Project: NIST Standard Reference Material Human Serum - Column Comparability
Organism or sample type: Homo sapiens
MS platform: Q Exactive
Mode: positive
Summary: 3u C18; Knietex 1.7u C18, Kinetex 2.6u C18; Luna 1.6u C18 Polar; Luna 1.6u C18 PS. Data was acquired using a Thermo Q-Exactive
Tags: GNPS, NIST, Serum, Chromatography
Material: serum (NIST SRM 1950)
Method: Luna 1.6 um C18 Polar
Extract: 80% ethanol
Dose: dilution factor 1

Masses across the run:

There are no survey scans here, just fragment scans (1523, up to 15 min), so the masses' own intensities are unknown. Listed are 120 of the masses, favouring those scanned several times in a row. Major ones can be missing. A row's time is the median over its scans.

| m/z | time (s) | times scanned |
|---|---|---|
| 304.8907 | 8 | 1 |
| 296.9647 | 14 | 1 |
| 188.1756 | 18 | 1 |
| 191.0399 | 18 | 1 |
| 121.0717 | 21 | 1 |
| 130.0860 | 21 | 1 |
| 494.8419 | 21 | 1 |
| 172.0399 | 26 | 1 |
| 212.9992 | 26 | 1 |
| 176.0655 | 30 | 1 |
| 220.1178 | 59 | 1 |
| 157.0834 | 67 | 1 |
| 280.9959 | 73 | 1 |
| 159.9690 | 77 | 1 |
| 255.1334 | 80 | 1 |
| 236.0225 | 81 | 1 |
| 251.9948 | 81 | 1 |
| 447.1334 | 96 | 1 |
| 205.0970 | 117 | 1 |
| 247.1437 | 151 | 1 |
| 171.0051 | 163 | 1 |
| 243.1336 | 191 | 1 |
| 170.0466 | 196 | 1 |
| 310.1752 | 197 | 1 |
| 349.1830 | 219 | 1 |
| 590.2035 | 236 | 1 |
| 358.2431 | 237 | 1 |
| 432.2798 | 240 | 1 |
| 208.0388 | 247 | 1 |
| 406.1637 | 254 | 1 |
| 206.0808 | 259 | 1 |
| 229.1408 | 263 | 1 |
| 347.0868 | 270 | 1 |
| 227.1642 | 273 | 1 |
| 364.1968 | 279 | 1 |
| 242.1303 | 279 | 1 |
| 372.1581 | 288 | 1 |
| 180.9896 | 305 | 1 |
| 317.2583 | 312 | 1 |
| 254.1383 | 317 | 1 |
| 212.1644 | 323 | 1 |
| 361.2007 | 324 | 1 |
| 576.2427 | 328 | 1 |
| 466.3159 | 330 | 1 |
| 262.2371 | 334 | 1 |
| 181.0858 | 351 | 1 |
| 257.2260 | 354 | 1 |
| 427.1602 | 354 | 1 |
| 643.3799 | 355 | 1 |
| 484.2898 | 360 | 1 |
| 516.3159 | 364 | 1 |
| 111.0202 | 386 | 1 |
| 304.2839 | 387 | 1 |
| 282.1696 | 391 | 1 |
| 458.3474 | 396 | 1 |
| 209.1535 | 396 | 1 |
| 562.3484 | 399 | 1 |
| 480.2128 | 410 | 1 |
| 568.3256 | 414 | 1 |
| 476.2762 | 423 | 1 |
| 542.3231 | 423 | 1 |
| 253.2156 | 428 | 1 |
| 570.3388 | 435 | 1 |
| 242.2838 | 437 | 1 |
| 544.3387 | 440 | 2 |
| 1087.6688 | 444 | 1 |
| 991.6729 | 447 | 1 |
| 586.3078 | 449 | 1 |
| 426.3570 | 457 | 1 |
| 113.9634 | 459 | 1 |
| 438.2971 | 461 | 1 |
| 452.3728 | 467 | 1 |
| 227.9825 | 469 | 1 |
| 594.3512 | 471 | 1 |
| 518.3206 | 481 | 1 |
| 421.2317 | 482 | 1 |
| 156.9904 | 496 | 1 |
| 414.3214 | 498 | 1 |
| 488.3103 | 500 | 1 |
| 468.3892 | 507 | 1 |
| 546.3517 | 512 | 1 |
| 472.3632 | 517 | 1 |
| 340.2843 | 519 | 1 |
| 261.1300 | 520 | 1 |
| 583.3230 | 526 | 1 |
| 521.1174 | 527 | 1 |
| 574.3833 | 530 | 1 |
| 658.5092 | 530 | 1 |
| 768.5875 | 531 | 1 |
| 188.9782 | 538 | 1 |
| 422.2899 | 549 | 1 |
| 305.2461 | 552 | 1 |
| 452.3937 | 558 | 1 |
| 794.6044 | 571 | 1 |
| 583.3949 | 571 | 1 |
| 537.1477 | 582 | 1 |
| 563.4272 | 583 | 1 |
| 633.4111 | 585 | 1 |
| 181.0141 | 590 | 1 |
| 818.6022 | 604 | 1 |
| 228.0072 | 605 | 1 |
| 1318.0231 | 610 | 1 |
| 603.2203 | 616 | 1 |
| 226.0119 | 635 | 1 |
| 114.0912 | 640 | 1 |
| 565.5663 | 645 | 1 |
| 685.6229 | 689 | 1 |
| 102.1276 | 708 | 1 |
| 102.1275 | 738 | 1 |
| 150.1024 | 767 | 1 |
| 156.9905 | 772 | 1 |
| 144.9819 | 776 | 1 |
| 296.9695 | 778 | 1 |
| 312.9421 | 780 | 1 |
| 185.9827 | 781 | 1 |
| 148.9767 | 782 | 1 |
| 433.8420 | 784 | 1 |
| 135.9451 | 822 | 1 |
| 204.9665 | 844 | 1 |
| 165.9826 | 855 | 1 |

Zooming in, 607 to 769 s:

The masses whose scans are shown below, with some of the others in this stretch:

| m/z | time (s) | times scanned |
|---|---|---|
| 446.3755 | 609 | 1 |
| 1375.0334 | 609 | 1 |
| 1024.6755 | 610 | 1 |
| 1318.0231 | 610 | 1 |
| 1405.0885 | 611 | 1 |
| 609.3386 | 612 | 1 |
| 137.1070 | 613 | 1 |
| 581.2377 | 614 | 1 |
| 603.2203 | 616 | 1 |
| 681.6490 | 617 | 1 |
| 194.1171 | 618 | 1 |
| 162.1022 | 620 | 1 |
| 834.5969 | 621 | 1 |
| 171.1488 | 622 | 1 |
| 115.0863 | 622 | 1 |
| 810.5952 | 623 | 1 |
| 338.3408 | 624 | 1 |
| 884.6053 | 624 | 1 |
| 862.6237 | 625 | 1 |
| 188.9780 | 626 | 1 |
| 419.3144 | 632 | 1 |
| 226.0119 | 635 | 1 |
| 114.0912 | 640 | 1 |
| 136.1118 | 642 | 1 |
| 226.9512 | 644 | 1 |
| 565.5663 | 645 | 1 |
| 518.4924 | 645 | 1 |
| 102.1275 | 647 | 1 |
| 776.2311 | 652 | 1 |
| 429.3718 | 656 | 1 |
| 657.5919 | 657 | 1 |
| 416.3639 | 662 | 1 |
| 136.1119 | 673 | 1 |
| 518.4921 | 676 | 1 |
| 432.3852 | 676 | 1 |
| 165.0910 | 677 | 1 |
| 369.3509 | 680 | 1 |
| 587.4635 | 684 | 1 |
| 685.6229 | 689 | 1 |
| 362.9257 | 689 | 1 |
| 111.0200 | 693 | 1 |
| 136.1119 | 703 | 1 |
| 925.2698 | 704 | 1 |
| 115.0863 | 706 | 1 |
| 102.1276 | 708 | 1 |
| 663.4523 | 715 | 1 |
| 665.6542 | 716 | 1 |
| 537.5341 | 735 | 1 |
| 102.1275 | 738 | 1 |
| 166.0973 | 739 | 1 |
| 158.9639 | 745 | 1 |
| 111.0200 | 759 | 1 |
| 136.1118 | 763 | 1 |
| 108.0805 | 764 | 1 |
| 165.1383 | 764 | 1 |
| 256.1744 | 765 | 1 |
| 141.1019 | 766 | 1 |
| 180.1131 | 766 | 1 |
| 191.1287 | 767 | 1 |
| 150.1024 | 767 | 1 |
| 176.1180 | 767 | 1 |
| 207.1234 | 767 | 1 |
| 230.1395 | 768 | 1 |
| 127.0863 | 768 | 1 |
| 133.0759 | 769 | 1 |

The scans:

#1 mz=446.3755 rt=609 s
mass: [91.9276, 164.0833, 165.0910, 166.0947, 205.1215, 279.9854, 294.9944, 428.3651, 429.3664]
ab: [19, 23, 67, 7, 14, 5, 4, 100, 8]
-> Neutral losses: H2O to 428.3651. Tentative formulas, best first: C25H53NO3P+, score 0.18. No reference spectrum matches.

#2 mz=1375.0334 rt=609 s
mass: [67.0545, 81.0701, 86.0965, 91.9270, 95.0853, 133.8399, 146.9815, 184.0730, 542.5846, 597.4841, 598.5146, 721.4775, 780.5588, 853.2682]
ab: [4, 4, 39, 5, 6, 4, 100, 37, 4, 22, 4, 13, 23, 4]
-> Small ions: 95.0853 C7H11+, 86.0965 C5H12N+. Formula: undetermined. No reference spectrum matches.

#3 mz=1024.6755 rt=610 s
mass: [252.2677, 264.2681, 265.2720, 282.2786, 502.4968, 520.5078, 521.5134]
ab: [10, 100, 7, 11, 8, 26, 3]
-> Likely formula C52H97NO18 ([M+H]+, ion C52H98NO18+). Confidence 0.99. Class: Sphingolipids.
Possible structures for C52H97NO18 [M+H]+ (probability): CCCCCCCCCCCCCC=CC(O)C(COC1OC(CO)C(OC2OC(CO)C(OC3OC(CO)C(O)C(O)C3O)C(O)C2O)C(O)C1O)NC(=O)CCCCCCCCCCCCCCC (0.29); iGb3Cer d18:1/16:0, CCCCCCCCCCCCCC=CC(O)C(COC1OC(CO)C(OC2OC(CO)C(O)C(OC3OC(CO)C(O)C(O)C3O)C2O)C(O)C1O)NC(=O)CCCCCCCCCCCCCCC (0.09); CCCCCCCCCCCCCC=CC(O)C(COC1OC(COC2OC(COC3OC(CO)C(O)C(O)C3O)C(O)C(O)C2O)C(O)C(O)C1O)NC(=O)CCCCCCCCCCCCCCC (0.05); other (0.57)
Peak formulas, by exact mass: m/z 502.4968 C34H64NO+; m/z 282.2786 C18H36NO+; m/z 264.2681 C18H34N+; m/z 252.2677 C17H34N+

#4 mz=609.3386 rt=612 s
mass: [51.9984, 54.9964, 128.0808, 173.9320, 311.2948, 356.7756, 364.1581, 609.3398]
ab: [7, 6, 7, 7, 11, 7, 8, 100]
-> The ion is C34H50NaO8+. This ion alone may not settle the call.

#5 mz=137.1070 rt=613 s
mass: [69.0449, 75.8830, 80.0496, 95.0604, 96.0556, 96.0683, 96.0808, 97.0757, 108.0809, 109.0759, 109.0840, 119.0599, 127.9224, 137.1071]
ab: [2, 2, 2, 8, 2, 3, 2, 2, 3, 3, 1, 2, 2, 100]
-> Likely formula C8H12N2 ([M+H]+, ion C8H13N2+). Confidence 0.95.
Peak formulas, by exact mass: m/z 137.1071 precursor; m/z 109.0759 C6H9N2+ (C2H4 lost); m/z 108.0809 C7H10N+ (CH3N lost); m/z 97.0757 C5H9N2+ (C3H4 lost); m/z 96.0808 C6H10N+ (C2H3N lost); m/z 95.0604 C5H7N2+ (C3H6 lost); m/z 80.0496 C5H6N+ (C3H7N lost); m/z 69.0449 C3H5N2+ (C5H8 lost)

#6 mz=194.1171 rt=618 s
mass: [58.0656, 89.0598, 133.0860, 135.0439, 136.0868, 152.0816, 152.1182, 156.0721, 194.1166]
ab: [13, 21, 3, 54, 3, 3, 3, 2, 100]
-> The ion is C11H16NO2+. Confidence 1.00.
Possible structures for C11H16NO2 [M]+ (probability): (4-carboxyphenyl)methyl-trimethylazanium, C[N+](C)(C)Cc1ccc(C(=O)O)cc1 (0.34); other (0.66)
Peak formulas, by exact mass: m/z 194.1166 precursor; m/z 135.0439 C8H7O2+ (C3H9N lost); m/z 58.0656 C3H8N+ (C8H8O2 lost)

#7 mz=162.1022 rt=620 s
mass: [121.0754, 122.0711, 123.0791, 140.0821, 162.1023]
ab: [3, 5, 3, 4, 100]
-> The ion is C9H12N3+. Confidence 1.00.
Peak formulas, by exact mass: m/z 162.1023 precursor; m/z 123.0791 C6H9N3+•; m/z 122.0711 C6H8N3+ (C3H4 lost); m/z 121.0754 C7H9N2+ (C2H3N lost)

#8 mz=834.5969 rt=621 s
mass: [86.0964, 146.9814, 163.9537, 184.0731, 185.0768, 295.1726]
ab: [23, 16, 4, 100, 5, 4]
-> [M+H]+ of PC 40:6, C48H84NO8P. Confidence 0.95.
Peak formulas, by exact mass: m/z 184.0731 C5H15NO4P+; m/z 86.0964 C5H12N+

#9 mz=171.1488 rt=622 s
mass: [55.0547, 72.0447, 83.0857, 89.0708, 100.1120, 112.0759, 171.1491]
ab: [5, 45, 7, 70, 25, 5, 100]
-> Likely formula C9H18N2O ([M+H]+, ion C9H19N2O+). Confidence 0.92.
Peak formulas, by exact mass: m/z 171.1491 precursor; m/z 112.0759 C6H10NO+ (C3H9N lost); m/z 100.1120 C6H14N+ (C3H5NO lost); m/z 89.0708 C3H9N2O+ (C6H10 lost); m/z 83.0857 C6H11+ (C3H8N2O lost); m/z 72.0447 C3H6NO+ (C6H13N lost); m/z 55.0547 C4H7+ (C5H12N2O lost)

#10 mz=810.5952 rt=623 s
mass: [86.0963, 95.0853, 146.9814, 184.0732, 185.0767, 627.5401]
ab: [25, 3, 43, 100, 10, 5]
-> Likely formula C46H84NO8P ([M+H]+, ion C46H85NO8P+). Confidence 0.91.
Peak formulas, by exact mass: m/z 184.0732 C5H15NO4P+; m/z 86.0963 C5H12N+

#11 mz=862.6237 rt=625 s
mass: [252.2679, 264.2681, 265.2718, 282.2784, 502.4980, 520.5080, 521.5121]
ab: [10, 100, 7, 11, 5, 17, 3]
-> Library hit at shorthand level: Hex2Cer 18:1;O2/16:0 | C46H87NO13 | [M+H]+.
Peak formulas, by exact mass: m/z 520.5080 C34H66NO2+; m/z 502.4980 C34H64NO+; m/z 282.2784 C18H36NO+; m/z 264.2681 C18H34N+; m/z 252.2679 C17H34N+

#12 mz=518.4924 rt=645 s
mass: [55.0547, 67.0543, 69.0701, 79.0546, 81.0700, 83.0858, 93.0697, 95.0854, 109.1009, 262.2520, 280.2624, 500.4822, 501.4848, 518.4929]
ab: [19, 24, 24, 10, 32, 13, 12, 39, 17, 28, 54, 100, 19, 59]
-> The ion is C34H64NO2+. Confidence 0.93.
Peak formulas, by exact mass: m/z 518.4929 precursor; m/z 500.4822 C34H62NO+ (H2O lost); m/z 280.2624 C18H34NO+; m/z 262.2520 C18H32N+; m/z 109.1009 C8H13+; m/z 95.0854 C7H11+; m/z 93.0697 C7H9+; m/z 83.0858 C6H11+; m/z 81.0700 C6H9+; m/z 79.0546 C6H7+; m/z 69.0701 C5H9+; m/z 67.0543 C5H7+; m/z 55.0547 C4H7+

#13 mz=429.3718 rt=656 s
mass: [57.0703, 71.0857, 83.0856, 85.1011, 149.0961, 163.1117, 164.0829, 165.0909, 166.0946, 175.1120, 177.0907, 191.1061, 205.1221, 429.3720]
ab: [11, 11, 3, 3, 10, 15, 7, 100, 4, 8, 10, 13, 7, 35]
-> The ion is C29H49O2+. Confidence 0.99. Class: Prenol lipids.
Possible structures (probability): Cc1c(C)c2c(c(C)c1O)C=CC(C)(CCCC(C)CCCC(C)CCCC(C)C)O2 as [M+H]+ (0.12); Tocopherylquinone, CC1=C(C)C(=O)C(CCC(C)(O)CCCC(C)CCCC(C)CCCC(C)C)=C(C)C1=O as [M+H-H2O]+ (0.09); Cc1c(C)c2c(c(C)c1O)CCC(C)(CCCC(C)CCCC(C)CCCC(C)(C)O)O2 as [M+H-H2O]+ (0.04); 13-hydroxy-alpha-tocopherol, Cc1c(C)c2c(c(C)c1O)CCC(C)(CCCC(C)CCCC(C)CCCC(C)CO)O2 as [M+H-H2O]+ (0.03); other (0.72)
Peak formulas, by exact mass: m/z 429.3720 precursor; m/z 205.1221 C13H17O2+; m/z 191.1061 C12H15O2+; m/z 177.0907 C11H13O2+; m/z 175.1120 C12H15O+; m/z 165.0909 C10H13O2+; m/z 163.1117 C11H15O+; m/z 149.0961 C10H13O+; m/z 71.0857 C5H11+; m/z 57.0703 C4H9+

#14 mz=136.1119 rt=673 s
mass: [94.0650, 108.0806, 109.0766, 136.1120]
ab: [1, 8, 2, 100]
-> The ion is C9H14N+. Confidence 0.99.
Peak formulas, by exact mass: m/z 136.1120 precursor; m/z 108.0806 C7H10N+ (C2H4 lost); m/z 94.0650 C6H8N+ (C3H6 lost)

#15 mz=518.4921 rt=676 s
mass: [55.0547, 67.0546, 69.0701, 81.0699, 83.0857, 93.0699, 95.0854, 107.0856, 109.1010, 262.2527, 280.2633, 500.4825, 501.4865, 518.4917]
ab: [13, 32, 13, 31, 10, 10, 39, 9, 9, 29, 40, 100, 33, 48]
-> The ion is C34H64NO2+. Confidence 0.99.
Peak formulas, by exact mass: m/z 518.4917 precursor; m/z 500.4825 C34H62NO+ (H2O lost); m/z 280.2633 C18H34NO+; m/z 262.2527 C18H32N+; m/z 109.1010 C8H13+; m/z 107.0856 C8H11+; m/z 95.0854 C7H11+; m/z 93.0699 C7H9+; m/z 83.0857 C6H11+; m/z 81.0699 C6H9+; m/z 69.0701 C5H9+; m/z 67.0546 C5H7+; m/z 55.0547 C4H7+

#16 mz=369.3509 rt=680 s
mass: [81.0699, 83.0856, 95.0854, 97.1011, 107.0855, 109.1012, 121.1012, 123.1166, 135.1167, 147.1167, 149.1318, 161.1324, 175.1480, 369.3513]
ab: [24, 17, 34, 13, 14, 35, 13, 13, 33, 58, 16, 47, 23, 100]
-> The ion is C27H45+. Confidence 1.00. Class: Steroids and steroid derivatives.
Peak formulas, by exact mass: m/z 369.3513 precursor; m/z 175.1480 C13H19+ (C14H26 lost); m/z 161.1324 C12H17+; m/z 149.1318 C11H17+; m/z 147.1167 C11H15+; m/z 135.1167 C10H15+; m/z 123.1166 C9H15+; m/z 121.1012 C9H13+; m/z 109.1012 C8H13+; m/z 107.0855 C8H11+; m/z 97.1011 C7H13+; m/z 95.0854 C7H11+; m/z 83.0856 C6H11+; m/z 81.0699 C6H9+

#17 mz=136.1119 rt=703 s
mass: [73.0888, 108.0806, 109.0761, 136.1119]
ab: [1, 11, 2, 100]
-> The ion is C9H14N+. Confidence 0.99.
Peak formulas, by exact mass: m/z 136.1119 precursor; m/z 108.0806 C7H10N+ (C2H4 lost)

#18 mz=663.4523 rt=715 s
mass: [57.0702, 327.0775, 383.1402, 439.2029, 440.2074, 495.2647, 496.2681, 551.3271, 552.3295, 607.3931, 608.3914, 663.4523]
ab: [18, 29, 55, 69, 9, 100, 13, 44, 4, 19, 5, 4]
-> The ion is C42H64O4P+. Confidence 0.95. Class: Organic phosphoric acids and derivatives.
Peak formulas, by exact mass: m/z 663.4523 precursor; m/z 551.3271 C34H48O4P+ (C8H16 lost); m/z 495.2647 C30H40O4P+ (C12H24 lost); m/z 439.2029 C26H32O4P+; m/z 383.1402 C22H24O4P+; m/z 327.0775 C18H16O4P+; m/z 57.0702 C4H9+

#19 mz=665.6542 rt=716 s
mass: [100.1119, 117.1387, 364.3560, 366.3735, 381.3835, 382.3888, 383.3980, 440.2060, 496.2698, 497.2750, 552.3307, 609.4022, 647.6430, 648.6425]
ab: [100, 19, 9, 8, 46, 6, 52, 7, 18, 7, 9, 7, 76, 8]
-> Likely formula C42H84N2O3 ([M+H]+, ion C42H85N2O3+). Confidence 0.94.
Possible structures for C42H84N2O3 [M+H]+ (probability): CCCCCCCCCCCCCCCCCC(=O)NCCCCCCNC(=O)CCCCCCCCCCC(O)CCCCCC (in silico) (0.12); CCCCCCCCCCCCCCCCCC(=O)NCCCCCCNC(=O)CC(O)CCCCCCCCCCCCCCC (in silico) (0.04); other (0.84)
Peak formulas, by exact mass: m/z 647.6430 C42H83N2O2+ (H2O lost); m/z 383.3980 C24H51N2O+; m/z 381.3835 C24H49N2O+; m/z 366.3735 C24H48NO+; m/z 364.3560 C24H46NO+; m/z 117.1387 C6H17N2+; m/z 100.1119 C6H14N+

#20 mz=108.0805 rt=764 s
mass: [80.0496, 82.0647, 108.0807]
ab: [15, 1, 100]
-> The ion is C7H10N+. This scan alone may not settle the call. Confidence 0.98.
Possible structures (probability): 3-ethylpyridine, CCc1cccnc1 as [M+H]+ (0.09); 1-ethylpyridin-1-ium, CC[n+]1ccccc1 as [M]+ (0.04); other (0.87)
Peak formulas, by exact mass: m/z 108.0807 precursor; m/z 82.0647 C5H8N+ (C2H2 lost); m/z 80.0496 C5H6N+ (C2H4 lost)

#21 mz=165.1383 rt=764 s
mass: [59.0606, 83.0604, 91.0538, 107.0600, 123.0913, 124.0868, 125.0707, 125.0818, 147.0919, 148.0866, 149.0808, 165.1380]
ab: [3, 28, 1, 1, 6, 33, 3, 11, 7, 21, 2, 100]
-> Neutral losses: C3H6 to 123.0913. Small ions: 123.0913 C7H11N2+, 83.0604 C4H7N2+, 59.0606 C2H7N2+. Formula: undetermined. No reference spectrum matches.

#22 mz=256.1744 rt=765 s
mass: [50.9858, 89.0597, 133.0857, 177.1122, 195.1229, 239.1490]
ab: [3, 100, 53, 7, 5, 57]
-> [M+NH4]+ of C10H22O6; best candidate, uncertain: pentaethylene glycol, OCCOCCOCCOCCOCCO. Confidence 0.51.
Possible structures for C10H22O6 [M+NH4]+ (probability): pentaethylene glycol, OCCOCCOCCOCCOCCO (0.51); other (0.49)
Peak formulas, by exact mass: m/z 239.1490 C10H23O6+ (NH3 lost); m/z 195.1229 C8H19O5+ (C2H7NO lost); m/z 177.1122 C8H17O4+; m/z 133.0857 C6H13O3+; m/z 89.0597 C4H9O2+

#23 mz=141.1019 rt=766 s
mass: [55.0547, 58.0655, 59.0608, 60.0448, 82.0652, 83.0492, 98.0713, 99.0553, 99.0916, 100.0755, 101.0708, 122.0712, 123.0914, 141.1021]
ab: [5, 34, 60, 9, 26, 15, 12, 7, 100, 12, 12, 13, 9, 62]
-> The ion is C7H13N2O+. Confidence 1.00.
Peak formulas, by exact mass: m/z 141.1021 precursor; m/z 123.0914 C7H11N2+ (H2O lost); m/z 101.0708 C4H9N2O+ (C3H4 lost); m/z 100.0755 C5H10NO+ (C2H3N lost); m/z 99.0916 C5H11N2+ (C2H2O lost); m/z 99.0553 C4H7N2O+ (C3H6 lost); m/z 83.0492 C5H7O+ (C2H6N2 lost); m/z 82.0652 C5H8N+ (C2H5NO lost); m/z 60.0448 C2H6NO+ (C5H7N lost); m/z 59.0608 C2H7N2+ (C5H6O lost); m/z 58.0655 C3H8N+ (C4H5NO lost); m/z 55.0547 C4H7+ (C3H6N2O lost)

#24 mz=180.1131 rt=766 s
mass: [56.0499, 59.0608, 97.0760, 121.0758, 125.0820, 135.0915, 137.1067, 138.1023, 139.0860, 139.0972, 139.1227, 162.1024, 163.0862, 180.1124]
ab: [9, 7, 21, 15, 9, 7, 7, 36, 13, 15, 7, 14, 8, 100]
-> The ion is C9H14N3O+. Confidence 0.99.
Peak formulas, by exact mass: m/z 180.1124 precursor; m/z 163.0862 C9H11N2O+ (NH3 lost); m/z 162.1024 C9H12N3+ (H2O lost); m/z 139.0860 C7H11N2O+ (C2H3N lost); m/z 138.1023 C7H12N3+ (C2H2O lost); m/z 137.1067 C8H13N2+ (HNCO lost); m/z 135.0915 C8H11N2+ (CH3NO lost); m/z 121.0758 C7H9N2+ (C2H5NO lost); m/z 97.0760 C5H9N2+ (C4H5NO lost); m/z 59.0608 C2H7N2+ (C7H7NO lost); m/z 56.0499 C3H6N+ (C6H8N2O lost)

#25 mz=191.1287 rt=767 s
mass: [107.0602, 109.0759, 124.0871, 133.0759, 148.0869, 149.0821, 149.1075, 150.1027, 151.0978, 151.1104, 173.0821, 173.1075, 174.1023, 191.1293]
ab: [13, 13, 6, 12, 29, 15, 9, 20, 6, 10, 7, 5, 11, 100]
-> The ion is C10H15N4+. Confidence 0.99.
Peak formulas, by exact mass: m/z 191.1293 precursor; m/z 174.1023 C10H12N3+ (NH3 lost); m/z 151.1104 C8H13N3+•; m/z 151.0978 C7H11N4+ (C3H4 lost); m/z 150.1027 C8H12N3+ (C2H3N lost); m/z 149.1075 C9H13N2+ (CH2N2 lost); m/z 149.0821 C7H9N4+ (C3H6 lost); m/z 148.0869 C8H10N3+ (C2H5N lost); m/z 133.0759 C8H9N2+ (C2H6N2 lost); m/z 124.0871 C6H10N3+ (C4H5N lost); m/z 109.0759 C6H9N2+ (C4H6N2 lost); m/z 107.0602 C6H7N2+ (C4H8N2 lost)

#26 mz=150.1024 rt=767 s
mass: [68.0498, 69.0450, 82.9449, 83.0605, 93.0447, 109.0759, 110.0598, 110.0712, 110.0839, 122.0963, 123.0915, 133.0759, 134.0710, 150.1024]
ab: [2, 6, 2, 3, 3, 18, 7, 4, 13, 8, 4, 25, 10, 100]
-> The ion is C8H12N3+. Confidence 1.00.
Peak formulas, by exact mass: m/z 150.1024 precursor; m/z 134.0710 C7H8N3+ (CH4 lost); m/z 133.0759 C8H9N2+ (NH3 lost); m/z 123.0915 C7H11N2+ (HCN lost); m/z 110.0712 C5H8N3+ (C3H4 lost); m/z 109.0759 C6H9N2+ (C2H3N lost); m/z 93.0447 C5H5N2+ (C3H7N lost); m/z 83.0605 C4H7N2+ (C4H5N lost); m/z 69.0450 C3H5N2+ (C5H7N lost); m/z 68.0498 C4H6N+ (C4H6N2 lost)

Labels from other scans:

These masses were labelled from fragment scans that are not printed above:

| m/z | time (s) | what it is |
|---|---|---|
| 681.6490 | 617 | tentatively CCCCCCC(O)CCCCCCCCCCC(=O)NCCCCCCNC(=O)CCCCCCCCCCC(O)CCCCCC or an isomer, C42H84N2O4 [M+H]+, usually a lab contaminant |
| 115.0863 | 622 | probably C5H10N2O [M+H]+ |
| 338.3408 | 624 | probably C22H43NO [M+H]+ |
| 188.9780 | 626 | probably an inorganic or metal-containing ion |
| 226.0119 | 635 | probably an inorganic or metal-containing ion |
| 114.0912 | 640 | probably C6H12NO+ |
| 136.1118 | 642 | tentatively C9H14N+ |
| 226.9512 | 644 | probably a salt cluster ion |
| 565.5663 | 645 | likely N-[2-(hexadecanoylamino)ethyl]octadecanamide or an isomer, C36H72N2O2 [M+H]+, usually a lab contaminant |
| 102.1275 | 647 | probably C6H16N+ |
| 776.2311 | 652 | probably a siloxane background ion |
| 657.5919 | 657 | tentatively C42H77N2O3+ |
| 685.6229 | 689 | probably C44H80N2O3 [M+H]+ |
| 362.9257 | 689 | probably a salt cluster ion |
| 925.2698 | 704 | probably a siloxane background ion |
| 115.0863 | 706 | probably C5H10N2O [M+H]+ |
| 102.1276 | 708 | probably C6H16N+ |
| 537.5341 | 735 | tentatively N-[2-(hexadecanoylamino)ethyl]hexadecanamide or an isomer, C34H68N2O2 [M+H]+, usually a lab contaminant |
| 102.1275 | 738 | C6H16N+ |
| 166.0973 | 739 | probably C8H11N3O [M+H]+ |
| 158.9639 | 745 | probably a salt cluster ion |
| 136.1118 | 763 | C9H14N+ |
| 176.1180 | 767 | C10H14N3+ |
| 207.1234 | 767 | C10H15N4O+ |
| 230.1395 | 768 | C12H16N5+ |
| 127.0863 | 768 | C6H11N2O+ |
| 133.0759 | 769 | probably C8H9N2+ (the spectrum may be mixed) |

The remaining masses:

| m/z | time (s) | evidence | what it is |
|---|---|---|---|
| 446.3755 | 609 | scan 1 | no label |
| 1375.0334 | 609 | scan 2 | no label |
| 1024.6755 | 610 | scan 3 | probably C52H97NO18 [M+H]+ |
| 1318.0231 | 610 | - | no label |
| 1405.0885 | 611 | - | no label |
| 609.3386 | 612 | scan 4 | probably C34H50NaO8+ |
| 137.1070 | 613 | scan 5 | probably C8H12N2 [M+H]+ |
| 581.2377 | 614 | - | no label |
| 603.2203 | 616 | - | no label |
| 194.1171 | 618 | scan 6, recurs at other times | C11H16NO2+ (perhaps background, or a peak's tail) |
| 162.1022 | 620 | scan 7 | C9H12N3+ |
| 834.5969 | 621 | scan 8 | PC 40:6, C48H84NO8P [M+H]+ |
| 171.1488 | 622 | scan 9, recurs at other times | probably C9H18N2O [M+H]+ (perhaps background, or a peak's tail) |
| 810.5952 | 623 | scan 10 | probably C46H84NO8P [M+H]+ |
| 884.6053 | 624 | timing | probably [M+Na]+ of the molecule that gives 862.6237 (putatively Hex2Cer 18:1;O2/16:0) |
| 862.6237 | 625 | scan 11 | putatively Hex2Cer 18:1;O2/16:0, C46H87NO13 [M+H]+ |
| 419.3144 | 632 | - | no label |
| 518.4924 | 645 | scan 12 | C34H64NO2+ |
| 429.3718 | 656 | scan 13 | C29H49O2+ |
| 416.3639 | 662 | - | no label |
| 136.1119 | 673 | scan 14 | C9H14N+ |
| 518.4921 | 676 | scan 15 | C34H64NO2+ |
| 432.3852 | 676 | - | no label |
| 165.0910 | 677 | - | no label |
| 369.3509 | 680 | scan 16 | C27H45+ |
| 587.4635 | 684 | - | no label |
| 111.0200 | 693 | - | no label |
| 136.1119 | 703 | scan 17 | C9H14N+ |
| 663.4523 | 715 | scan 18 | C42H64O4P+ |
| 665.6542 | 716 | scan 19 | probably C42H84N2O3 [M+H]+ |
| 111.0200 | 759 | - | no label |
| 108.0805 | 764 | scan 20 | probably C7H10N+ |
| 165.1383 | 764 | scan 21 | no label |
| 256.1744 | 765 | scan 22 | tentatively pentaethylene glycol, C10H22O6 [M+NH4]+, usually a lab contaminant |
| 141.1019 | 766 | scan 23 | C7H13N2O+ |
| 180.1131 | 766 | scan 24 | C9H14N3O+ |
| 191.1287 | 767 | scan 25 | C10H15N4+ |
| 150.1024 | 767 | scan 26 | C8H12N3+ |

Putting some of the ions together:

- At 625 s, 2 masses probably come from one molecule, putatively Hex2Cer 18:1;O2/16:0 (C46H87NO13): 862.6237 [M+H]+ and 884.6053 [M+Na]+.